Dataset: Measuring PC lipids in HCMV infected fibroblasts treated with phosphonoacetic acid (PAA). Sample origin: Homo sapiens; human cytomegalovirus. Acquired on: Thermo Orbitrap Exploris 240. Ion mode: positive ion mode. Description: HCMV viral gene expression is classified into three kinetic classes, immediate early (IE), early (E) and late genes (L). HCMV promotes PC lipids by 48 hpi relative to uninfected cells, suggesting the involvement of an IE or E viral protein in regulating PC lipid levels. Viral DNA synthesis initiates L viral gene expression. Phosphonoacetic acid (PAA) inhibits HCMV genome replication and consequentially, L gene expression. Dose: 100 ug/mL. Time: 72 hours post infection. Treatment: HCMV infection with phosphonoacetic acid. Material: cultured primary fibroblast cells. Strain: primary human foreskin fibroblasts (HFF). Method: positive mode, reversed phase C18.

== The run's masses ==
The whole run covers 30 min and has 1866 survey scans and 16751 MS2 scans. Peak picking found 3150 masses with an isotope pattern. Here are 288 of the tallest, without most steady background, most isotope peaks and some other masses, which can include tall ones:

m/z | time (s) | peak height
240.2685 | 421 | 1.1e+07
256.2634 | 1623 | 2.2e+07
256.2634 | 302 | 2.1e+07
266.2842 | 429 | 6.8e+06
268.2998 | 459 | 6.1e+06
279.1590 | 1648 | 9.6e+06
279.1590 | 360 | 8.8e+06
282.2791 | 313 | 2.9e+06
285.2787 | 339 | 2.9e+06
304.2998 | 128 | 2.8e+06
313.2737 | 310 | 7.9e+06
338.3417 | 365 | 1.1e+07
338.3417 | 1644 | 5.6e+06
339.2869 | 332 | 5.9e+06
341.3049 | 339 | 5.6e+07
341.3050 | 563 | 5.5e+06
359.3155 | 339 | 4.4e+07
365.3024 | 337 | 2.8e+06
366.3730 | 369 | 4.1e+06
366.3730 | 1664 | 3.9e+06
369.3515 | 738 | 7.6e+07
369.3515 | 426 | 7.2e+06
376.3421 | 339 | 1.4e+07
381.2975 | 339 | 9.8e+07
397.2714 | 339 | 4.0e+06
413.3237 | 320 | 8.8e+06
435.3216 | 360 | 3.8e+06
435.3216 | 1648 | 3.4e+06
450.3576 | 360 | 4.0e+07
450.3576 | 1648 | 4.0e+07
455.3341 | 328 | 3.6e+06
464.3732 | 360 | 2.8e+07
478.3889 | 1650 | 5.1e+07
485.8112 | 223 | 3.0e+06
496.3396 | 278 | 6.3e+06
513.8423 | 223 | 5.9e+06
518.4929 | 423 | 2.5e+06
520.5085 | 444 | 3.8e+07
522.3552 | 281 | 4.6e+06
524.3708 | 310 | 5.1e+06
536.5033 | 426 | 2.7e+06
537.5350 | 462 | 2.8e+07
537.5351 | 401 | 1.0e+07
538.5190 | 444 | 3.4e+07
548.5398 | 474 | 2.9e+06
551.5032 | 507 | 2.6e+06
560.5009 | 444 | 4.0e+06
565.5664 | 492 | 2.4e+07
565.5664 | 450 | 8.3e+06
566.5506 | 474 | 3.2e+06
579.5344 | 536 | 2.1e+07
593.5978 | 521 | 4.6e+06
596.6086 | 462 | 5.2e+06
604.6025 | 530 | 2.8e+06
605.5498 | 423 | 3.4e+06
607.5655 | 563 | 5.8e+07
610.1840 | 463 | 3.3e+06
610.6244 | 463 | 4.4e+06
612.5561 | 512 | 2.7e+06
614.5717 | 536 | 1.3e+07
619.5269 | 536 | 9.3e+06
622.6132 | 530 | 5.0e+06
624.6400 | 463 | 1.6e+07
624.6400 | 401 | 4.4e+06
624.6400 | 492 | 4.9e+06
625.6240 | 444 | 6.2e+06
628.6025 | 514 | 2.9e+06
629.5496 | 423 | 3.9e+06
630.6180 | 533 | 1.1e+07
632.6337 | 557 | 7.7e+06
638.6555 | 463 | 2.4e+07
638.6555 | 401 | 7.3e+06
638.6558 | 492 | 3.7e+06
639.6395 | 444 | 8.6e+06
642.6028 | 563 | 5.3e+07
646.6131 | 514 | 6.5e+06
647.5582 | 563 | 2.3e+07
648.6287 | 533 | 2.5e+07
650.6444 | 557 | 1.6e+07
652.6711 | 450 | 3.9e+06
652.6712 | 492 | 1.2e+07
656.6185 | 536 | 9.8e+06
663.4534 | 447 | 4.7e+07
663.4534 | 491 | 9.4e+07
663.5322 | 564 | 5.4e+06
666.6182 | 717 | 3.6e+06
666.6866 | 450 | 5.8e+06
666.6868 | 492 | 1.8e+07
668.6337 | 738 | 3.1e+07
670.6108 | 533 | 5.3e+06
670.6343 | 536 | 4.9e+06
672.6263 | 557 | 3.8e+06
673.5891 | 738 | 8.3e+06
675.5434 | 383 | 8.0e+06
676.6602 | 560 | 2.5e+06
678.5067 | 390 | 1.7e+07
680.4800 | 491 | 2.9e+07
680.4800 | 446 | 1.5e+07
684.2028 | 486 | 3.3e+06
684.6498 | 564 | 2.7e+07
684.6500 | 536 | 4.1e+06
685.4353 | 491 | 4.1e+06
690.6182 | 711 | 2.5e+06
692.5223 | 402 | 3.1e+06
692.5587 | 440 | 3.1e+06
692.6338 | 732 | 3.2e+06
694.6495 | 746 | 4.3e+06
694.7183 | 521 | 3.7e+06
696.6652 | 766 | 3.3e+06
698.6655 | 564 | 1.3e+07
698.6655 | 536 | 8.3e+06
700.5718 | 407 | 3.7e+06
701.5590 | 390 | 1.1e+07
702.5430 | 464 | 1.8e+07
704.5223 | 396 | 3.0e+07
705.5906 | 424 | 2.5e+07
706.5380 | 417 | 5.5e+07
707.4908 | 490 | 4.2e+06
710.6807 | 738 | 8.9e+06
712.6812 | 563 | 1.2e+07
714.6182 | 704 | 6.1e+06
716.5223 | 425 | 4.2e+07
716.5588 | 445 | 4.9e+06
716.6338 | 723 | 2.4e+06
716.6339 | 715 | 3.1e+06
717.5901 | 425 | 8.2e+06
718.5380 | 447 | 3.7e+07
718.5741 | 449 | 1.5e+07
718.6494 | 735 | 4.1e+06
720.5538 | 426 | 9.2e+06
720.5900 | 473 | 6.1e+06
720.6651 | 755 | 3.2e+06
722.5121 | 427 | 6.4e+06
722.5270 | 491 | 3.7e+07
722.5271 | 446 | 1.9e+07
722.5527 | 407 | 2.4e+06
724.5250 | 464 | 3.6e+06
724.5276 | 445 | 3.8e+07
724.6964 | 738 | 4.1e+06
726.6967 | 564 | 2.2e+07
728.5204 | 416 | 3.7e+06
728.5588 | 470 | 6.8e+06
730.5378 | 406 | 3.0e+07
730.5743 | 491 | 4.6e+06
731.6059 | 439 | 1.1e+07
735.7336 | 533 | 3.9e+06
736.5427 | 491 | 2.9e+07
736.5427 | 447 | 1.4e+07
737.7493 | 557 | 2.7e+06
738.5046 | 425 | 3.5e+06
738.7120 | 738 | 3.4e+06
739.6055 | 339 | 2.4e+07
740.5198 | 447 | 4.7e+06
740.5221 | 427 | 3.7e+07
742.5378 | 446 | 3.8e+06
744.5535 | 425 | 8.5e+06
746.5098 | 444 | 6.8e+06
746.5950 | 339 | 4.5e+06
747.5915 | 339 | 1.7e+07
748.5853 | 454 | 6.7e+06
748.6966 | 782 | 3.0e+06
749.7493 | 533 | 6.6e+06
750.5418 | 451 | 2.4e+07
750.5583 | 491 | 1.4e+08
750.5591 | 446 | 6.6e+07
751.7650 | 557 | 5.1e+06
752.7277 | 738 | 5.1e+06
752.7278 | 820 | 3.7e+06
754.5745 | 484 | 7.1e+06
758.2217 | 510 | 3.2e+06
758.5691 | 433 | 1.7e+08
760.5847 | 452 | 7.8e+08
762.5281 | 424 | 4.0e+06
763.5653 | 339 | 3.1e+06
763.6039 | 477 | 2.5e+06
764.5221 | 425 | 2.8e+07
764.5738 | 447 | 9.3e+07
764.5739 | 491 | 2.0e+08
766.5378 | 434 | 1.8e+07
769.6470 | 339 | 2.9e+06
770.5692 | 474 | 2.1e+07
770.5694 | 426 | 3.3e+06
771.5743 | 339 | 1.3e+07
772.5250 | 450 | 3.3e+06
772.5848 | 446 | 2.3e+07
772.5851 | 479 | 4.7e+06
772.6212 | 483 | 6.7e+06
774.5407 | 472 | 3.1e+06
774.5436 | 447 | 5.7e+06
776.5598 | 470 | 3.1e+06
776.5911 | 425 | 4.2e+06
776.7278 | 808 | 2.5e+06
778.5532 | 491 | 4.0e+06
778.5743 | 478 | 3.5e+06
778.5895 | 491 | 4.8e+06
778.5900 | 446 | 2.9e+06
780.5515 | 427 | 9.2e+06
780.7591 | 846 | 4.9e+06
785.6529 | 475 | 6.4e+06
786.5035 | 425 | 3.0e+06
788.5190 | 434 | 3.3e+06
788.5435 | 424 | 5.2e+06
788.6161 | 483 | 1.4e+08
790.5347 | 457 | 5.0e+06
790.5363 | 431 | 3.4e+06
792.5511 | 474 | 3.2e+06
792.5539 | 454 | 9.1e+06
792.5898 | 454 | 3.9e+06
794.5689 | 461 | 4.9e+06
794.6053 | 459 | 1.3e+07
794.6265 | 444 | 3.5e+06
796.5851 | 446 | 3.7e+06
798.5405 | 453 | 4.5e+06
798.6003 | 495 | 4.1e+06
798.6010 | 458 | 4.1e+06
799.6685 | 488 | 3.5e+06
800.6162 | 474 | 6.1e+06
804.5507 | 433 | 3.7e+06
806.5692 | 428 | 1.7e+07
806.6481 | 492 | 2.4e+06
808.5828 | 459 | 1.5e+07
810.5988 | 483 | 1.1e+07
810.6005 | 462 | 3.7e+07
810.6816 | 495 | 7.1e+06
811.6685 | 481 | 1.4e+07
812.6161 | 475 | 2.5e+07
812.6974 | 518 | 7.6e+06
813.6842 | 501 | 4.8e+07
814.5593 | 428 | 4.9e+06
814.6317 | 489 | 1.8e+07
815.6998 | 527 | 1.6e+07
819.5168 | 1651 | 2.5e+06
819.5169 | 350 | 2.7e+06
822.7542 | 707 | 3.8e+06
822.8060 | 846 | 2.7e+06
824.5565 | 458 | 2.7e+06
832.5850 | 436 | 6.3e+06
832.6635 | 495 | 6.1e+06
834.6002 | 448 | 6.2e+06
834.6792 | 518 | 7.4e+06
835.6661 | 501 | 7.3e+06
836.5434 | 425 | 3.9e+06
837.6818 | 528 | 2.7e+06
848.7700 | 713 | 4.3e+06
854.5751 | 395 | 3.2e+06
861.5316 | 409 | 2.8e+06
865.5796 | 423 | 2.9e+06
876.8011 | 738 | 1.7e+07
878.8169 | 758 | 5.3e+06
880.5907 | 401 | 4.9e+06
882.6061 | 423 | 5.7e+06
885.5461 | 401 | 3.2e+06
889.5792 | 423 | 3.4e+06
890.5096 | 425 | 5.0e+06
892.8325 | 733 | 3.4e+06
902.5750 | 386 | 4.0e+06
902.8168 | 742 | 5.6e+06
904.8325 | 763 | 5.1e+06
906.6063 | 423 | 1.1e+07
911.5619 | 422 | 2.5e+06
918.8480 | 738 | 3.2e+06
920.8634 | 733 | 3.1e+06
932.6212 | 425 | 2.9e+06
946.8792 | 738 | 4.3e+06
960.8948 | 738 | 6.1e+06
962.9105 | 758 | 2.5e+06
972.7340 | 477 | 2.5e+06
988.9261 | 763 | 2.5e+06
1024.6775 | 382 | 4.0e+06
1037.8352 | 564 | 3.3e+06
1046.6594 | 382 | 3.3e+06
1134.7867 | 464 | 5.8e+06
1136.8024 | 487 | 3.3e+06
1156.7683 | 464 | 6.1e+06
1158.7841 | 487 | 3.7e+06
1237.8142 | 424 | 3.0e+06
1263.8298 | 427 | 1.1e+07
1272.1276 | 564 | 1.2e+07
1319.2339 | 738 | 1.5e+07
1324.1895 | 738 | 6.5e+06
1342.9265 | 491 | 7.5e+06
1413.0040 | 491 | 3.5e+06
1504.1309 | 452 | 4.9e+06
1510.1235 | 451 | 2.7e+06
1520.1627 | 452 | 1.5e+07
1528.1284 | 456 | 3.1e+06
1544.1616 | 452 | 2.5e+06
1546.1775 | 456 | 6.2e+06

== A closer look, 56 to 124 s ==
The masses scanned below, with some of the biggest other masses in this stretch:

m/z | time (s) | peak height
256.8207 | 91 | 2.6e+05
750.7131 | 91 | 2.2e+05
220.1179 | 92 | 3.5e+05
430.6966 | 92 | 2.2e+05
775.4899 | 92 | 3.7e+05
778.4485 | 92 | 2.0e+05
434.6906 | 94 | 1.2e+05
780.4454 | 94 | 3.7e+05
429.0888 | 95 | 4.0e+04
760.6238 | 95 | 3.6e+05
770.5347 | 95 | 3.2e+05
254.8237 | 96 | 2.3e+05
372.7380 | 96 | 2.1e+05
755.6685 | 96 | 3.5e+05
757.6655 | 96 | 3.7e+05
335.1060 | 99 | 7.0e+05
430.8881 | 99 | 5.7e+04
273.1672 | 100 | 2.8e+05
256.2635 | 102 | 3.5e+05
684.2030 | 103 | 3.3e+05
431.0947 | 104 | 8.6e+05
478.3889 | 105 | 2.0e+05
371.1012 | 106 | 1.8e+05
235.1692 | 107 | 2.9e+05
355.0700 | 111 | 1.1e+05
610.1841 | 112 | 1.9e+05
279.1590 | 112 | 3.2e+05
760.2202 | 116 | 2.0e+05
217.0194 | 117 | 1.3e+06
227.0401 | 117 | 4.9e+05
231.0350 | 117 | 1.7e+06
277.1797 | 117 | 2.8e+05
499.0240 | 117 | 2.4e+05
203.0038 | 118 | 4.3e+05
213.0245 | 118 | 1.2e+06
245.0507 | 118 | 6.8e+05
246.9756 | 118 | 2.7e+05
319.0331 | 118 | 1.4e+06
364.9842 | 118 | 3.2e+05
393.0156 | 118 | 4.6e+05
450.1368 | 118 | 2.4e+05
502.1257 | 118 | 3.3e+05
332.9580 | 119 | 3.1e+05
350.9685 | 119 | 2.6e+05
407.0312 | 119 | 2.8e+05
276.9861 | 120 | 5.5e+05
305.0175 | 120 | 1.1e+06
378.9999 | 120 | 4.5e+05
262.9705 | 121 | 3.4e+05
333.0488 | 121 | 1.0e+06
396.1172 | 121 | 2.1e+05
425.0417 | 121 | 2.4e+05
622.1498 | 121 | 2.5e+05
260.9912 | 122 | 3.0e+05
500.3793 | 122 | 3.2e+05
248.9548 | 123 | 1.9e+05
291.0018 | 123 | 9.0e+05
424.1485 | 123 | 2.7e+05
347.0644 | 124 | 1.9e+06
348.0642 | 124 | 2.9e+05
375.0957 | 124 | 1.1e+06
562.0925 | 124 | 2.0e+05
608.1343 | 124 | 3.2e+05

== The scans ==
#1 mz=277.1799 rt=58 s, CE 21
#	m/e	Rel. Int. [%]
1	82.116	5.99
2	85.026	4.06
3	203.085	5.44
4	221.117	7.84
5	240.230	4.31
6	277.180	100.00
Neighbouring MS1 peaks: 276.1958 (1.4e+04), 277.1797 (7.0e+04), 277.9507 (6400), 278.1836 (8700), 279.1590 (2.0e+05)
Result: Tentative composition C17H25O3+. This scan alone may not settle the call.

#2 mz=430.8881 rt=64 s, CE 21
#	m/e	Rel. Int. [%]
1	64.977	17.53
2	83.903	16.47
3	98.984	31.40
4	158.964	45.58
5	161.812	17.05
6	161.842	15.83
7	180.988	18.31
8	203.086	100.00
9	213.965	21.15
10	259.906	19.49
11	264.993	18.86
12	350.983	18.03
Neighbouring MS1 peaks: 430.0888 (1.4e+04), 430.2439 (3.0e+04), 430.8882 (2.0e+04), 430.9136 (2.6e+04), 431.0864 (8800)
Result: Likely inorganic or metal-containing ion. The spectrum may be mixed.

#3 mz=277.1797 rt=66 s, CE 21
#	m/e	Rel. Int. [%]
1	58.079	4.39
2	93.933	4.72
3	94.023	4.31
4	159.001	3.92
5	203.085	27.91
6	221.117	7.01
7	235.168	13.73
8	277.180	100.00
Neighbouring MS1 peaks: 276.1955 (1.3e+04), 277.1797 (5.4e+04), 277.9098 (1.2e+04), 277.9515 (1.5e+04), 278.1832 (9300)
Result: Tentative composition C17H25O3+.

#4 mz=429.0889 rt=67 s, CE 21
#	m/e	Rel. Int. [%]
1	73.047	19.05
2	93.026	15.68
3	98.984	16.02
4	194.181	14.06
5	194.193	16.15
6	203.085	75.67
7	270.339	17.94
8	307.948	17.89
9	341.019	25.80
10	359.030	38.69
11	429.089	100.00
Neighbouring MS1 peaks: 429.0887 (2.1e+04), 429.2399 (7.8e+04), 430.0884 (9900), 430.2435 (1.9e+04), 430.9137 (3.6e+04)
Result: Likely siloxane background ion. The spectrum may be mixed.

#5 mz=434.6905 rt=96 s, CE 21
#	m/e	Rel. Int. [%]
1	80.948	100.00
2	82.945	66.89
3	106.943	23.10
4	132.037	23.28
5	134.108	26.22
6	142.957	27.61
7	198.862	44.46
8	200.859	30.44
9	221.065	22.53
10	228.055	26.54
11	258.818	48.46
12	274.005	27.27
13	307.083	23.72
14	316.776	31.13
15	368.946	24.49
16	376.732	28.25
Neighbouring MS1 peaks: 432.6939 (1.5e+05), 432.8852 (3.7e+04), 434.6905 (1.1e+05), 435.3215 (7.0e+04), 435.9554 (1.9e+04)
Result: Likely inorganic or metal-containing ion.

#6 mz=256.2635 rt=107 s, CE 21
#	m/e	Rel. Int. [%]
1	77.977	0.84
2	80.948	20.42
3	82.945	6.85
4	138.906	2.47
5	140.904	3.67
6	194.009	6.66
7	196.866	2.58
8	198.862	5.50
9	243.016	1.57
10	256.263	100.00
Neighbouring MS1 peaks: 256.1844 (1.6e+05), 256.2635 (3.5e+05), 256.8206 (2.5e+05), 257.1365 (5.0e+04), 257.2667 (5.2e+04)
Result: Tentative composition C16H34NO+. This ion alone may not settle the call. The spectrum may be mixed.

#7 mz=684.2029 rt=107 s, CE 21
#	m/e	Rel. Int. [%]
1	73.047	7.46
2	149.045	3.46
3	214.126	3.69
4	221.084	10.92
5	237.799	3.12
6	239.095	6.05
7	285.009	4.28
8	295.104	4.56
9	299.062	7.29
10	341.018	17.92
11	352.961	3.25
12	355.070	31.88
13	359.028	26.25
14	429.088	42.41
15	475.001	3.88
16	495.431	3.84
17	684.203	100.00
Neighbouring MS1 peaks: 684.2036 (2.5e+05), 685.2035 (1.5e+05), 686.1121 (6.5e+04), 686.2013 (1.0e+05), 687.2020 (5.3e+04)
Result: Likely siloxane background ion.

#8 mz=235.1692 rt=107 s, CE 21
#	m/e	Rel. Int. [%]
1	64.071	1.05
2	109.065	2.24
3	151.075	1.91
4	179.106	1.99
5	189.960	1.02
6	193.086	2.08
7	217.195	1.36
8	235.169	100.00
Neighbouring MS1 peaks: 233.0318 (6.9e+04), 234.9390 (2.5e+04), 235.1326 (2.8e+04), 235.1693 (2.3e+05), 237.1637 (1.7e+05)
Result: C15H23O2+; most likely C15H22O2 as [M+H]+. No structure assigned.
Ranked candidates for C15H22O2 [M+H]+: CCCCCCCC(=O)Oc1ccc(C)cc1 33% | other 67%
Annotated peaks: 109.065: C7H9O+ | 151.075: C9H11O2+ | 179.106: C11H15O2+ | 235.169: C15H23O2+ precursor

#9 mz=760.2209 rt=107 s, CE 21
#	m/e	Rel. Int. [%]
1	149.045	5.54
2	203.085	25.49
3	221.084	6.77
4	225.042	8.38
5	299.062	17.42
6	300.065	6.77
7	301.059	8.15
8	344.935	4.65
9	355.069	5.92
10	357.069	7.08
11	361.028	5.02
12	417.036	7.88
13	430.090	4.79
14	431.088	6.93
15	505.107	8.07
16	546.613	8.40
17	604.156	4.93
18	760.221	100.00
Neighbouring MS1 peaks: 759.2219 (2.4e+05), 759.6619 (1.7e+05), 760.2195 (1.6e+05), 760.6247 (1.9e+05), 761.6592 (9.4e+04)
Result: Likely siloxane background ion. This scan alone may not settle the call. The spectrum may be mixed.

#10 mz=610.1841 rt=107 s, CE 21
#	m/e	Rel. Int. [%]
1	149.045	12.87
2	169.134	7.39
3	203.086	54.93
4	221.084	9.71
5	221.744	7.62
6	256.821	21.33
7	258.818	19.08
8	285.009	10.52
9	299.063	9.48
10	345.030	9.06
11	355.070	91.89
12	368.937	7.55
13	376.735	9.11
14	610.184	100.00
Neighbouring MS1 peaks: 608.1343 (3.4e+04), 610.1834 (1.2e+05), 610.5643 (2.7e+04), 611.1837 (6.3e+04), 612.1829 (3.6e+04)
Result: Likely siloxane background ion. This scan alone may not settle the call.

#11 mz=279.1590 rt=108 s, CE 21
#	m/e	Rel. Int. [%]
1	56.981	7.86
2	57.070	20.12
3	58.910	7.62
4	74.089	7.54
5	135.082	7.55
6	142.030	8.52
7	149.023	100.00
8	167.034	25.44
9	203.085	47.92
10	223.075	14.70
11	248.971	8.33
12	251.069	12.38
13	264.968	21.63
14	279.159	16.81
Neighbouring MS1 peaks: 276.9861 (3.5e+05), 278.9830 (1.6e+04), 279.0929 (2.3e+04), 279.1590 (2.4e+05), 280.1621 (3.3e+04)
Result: C16H23O4+; most likely C16H22O4 as [M+H]+. No structure assigned. Class: Benzene and substituted derivatives. This scan alone may not settle the call.
Ranked candidates for C16H22O4 [M+H]+: Octyl hydrogen phthalate, CCCCCCCCOC(=O)c1ccccc1C(=O)O 31% | Diisobutyl phthalate, CC(C)COC(=O)c1ccccc1C(=O)OCC(C)C 10% | Dibutyl phthalate, CCCCOC(=O)c1ccccc1C(=O)OCCCC 5% | other 54%
Annotated peaks: 57.070: C4H9+ | 149.023: C8H5O3+ | 167.034: C8H7O4+ | 279.159: C16H23O4+ precursor

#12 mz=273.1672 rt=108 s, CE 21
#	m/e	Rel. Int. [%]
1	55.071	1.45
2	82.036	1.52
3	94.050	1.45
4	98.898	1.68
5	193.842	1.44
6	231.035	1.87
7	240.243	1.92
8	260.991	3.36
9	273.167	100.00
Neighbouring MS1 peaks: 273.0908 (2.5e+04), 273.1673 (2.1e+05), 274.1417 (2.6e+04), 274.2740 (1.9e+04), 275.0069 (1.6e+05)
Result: Ion formula C12H26NaO5+; adduct and structure open. This ion alone may not settle the call.

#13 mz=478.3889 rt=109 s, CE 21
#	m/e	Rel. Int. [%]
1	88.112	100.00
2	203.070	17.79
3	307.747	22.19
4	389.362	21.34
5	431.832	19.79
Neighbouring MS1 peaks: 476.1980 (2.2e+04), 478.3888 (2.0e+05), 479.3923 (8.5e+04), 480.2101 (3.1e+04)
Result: Tentative composition C29H52NO4+. Class: Steroids and steroid derivatives.
Annotated peaks: 88.112: C5H14N+ | 203.070: C12H11O3+ | 389.362: C23H49O4+

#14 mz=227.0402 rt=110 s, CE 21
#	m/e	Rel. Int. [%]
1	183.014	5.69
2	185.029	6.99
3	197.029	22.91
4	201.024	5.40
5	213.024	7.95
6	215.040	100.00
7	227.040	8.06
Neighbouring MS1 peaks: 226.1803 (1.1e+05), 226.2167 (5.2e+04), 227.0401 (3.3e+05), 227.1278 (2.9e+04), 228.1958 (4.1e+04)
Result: Precursor loses CH2O to 197.029. Ranked ion formulas (unconfirmed): C10H12ClN2S+ 0.36.

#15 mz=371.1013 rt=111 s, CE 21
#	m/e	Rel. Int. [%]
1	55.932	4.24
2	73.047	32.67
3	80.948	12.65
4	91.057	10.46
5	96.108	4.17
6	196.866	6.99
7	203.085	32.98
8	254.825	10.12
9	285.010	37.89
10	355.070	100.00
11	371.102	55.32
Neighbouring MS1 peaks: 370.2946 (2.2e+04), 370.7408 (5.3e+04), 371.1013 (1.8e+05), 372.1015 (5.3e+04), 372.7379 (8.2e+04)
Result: Likely siloxane background ion.

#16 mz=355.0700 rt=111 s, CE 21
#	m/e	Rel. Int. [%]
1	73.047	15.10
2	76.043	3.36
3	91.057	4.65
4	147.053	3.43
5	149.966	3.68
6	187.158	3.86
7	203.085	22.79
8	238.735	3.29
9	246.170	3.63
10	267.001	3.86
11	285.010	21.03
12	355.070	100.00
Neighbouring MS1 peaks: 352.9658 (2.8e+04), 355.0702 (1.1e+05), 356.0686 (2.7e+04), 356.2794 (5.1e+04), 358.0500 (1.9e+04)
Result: Likely siloxane background ion.

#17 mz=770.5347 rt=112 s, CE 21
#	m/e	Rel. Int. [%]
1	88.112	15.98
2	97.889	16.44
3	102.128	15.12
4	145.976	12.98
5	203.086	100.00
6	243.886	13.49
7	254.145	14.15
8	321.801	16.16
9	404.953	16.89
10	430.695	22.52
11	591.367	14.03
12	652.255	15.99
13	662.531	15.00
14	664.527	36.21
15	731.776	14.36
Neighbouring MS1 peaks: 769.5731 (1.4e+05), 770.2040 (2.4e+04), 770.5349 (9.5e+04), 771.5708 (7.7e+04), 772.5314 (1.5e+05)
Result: No annotation.

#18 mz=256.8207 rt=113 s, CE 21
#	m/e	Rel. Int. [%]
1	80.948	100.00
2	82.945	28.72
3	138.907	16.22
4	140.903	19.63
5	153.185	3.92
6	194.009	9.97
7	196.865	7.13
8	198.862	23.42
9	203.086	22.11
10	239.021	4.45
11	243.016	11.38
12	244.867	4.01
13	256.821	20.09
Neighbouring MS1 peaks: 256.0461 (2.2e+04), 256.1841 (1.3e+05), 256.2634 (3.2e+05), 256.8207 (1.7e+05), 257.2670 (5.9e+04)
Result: Likely inorganic or metal-containing ion. The spectrum may be mixed.

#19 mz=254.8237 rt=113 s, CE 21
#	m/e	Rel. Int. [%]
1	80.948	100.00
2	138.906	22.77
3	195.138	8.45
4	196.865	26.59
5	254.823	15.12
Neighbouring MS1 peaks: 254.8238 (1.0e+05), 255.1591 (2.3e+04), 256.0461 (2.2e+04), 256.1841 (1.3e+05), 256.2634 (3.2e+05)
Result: Likely inorganic or metal-containing ion.

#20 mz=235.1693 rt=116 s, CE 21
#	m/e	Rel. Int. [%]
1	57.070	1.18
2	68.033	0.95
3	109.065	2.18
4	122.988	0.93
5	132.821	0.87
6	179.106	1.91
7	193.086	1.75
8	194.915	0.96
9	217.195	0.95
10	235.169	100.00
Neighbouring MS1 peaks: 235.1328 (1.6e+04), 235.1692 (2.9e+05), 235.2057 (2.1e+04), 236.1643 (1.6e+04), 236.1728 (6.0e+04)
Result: C15H23O2+; most likely C15H22O2 as [M+H]+. No structure assigned.

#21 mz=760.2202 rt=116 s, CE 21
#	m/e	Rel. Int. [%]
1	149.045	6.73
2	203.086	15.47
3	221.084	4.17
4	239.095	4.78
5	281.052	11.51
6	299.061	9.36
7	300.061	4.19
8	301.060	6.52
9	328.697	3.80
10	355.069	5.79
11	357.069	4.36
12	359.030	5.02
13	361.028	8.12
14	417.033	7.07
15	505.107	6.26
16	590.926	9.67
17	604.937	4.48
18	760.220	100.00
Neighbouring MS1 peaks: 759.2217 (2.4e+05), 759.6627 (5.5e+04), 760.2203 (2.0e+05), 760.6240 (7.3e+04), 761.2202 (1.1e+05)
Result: No annotation.

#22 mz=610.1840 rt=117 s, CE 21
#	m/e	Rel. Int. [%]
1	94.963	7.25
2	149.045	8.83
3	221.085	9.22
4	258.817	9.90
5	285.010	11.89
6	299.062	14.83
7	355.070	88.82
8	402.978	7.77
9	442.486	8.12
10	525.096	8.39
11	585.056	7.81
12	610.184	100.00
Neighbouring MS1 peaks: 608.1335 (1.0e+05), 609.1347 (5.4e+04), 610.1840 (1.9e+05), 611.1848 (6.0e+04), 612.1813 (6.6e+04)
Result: Likely siloxane background ion. This scan alone may not settle the call.

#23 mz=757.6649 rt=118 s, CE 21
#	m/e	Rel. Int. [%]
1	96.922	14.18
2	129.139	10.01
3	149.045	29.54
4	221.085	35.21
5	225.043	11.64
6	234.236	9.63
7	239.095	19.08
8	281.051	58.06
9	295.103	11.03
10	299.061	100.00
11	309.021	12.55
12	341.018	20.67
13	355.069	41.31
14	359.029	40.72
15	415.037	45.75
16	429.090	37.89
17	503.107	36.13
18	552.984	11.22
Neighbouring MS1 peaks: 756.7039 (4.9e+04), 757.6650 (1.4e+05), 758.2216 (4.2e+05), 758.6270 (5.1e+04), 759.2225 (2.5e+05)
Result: Unassigned. The spectrum may be mixed.

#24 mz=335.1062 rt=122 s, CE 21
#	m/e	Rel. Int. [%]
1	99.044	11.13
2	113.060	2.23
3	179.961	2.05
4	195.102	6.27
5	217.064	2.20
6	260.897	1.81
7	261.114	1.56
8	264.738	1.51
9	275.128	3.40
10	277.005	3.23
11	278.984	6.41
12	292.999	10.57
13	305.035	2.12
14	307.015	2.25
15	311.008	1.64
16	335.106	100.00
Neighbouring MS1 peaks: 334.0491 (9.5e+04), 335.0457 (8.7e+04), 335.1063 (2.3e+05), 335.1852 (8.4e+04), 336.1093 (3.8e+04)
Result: Ion formula C16H19N2O4S+; adduct and structure open. This scan alone may not settle the call.

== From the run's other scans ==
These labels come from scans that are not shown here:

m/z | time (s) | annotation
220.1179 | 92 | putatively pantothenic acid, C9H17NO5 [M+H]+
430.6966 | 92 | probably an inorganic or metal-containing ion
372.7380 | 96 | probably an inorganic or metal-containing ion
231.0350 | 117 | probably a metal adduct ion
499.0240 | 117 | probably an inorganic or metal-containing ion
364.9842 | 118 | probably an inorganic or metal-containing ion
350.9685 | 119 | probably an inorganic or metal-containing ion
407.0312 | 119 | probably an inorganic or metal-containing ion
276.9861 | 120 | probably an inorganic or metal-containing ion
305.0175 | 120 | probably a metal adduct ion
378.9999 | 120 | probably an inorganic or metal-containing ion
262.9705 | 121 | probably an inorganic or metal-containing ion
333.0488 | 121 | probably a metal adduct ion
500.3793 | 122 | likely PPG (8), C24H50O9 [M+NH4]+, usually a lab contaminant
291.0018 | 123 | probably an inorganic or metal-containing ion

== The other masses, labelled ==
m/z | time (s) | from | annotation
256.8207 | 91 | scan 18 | probably an inorganic or metal-containing ion
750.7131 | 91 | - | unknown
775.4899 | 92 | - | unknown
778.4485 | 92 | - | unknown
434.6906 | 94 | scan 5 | probably an inorganic or metal-containing ion
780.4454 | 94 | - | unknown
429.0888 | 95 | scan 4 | probably a siloxane background ion
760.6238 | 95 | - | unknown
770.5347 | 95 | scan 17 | unknown
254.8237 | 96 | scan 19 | probably an inorganic or metal-containing ion
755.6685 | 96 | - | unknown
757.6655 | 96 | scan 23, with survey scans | probably an isotope peak of 755.6685
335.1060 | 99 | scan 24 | probably C16H19N2O4S+
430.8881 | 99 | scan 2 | probably an inorganic or metal-containing ion
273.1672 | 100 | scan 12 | probably C12H26NaO5+
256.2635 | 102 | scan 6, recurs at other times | tentatively C16H34NO+ (the spectrum may be mixed) (perhaps background, or a peak's tail)
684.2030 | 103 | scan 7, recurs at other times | probably a siloxane background ion (perhaps background, or a peak's tail)
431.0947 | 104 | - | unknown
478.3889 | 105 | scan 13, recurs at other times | tentatively C29H52NO4+ (perhaps background, or a peak's tail)
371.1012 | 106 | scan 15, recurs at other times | probably a siloxane background ion (perhaps background, or a peak's tail)
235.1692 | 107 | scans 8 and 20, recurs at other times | probably C15H22O2 [M+H]+ (perhaps background, or a peak's tail)
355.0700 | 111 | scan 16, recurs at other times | probably a siloxane background ion (perhaps background, or a peak's tail)
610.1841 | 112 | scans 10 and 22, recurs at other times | probably a siloxane background ion (perhaps background, or a peak's tail)
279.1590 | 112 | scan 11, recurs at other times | probably C16H22O4 [M+H]+ (perhaps background, or a peak's tail)
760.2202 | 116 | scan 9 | probably a siloxane background ion
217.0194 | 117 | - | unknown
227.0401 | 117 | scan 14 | unknown
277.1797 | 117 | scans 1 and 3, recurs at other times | tentatively C17H25O3+ (perhaps background, or a peak's tail)
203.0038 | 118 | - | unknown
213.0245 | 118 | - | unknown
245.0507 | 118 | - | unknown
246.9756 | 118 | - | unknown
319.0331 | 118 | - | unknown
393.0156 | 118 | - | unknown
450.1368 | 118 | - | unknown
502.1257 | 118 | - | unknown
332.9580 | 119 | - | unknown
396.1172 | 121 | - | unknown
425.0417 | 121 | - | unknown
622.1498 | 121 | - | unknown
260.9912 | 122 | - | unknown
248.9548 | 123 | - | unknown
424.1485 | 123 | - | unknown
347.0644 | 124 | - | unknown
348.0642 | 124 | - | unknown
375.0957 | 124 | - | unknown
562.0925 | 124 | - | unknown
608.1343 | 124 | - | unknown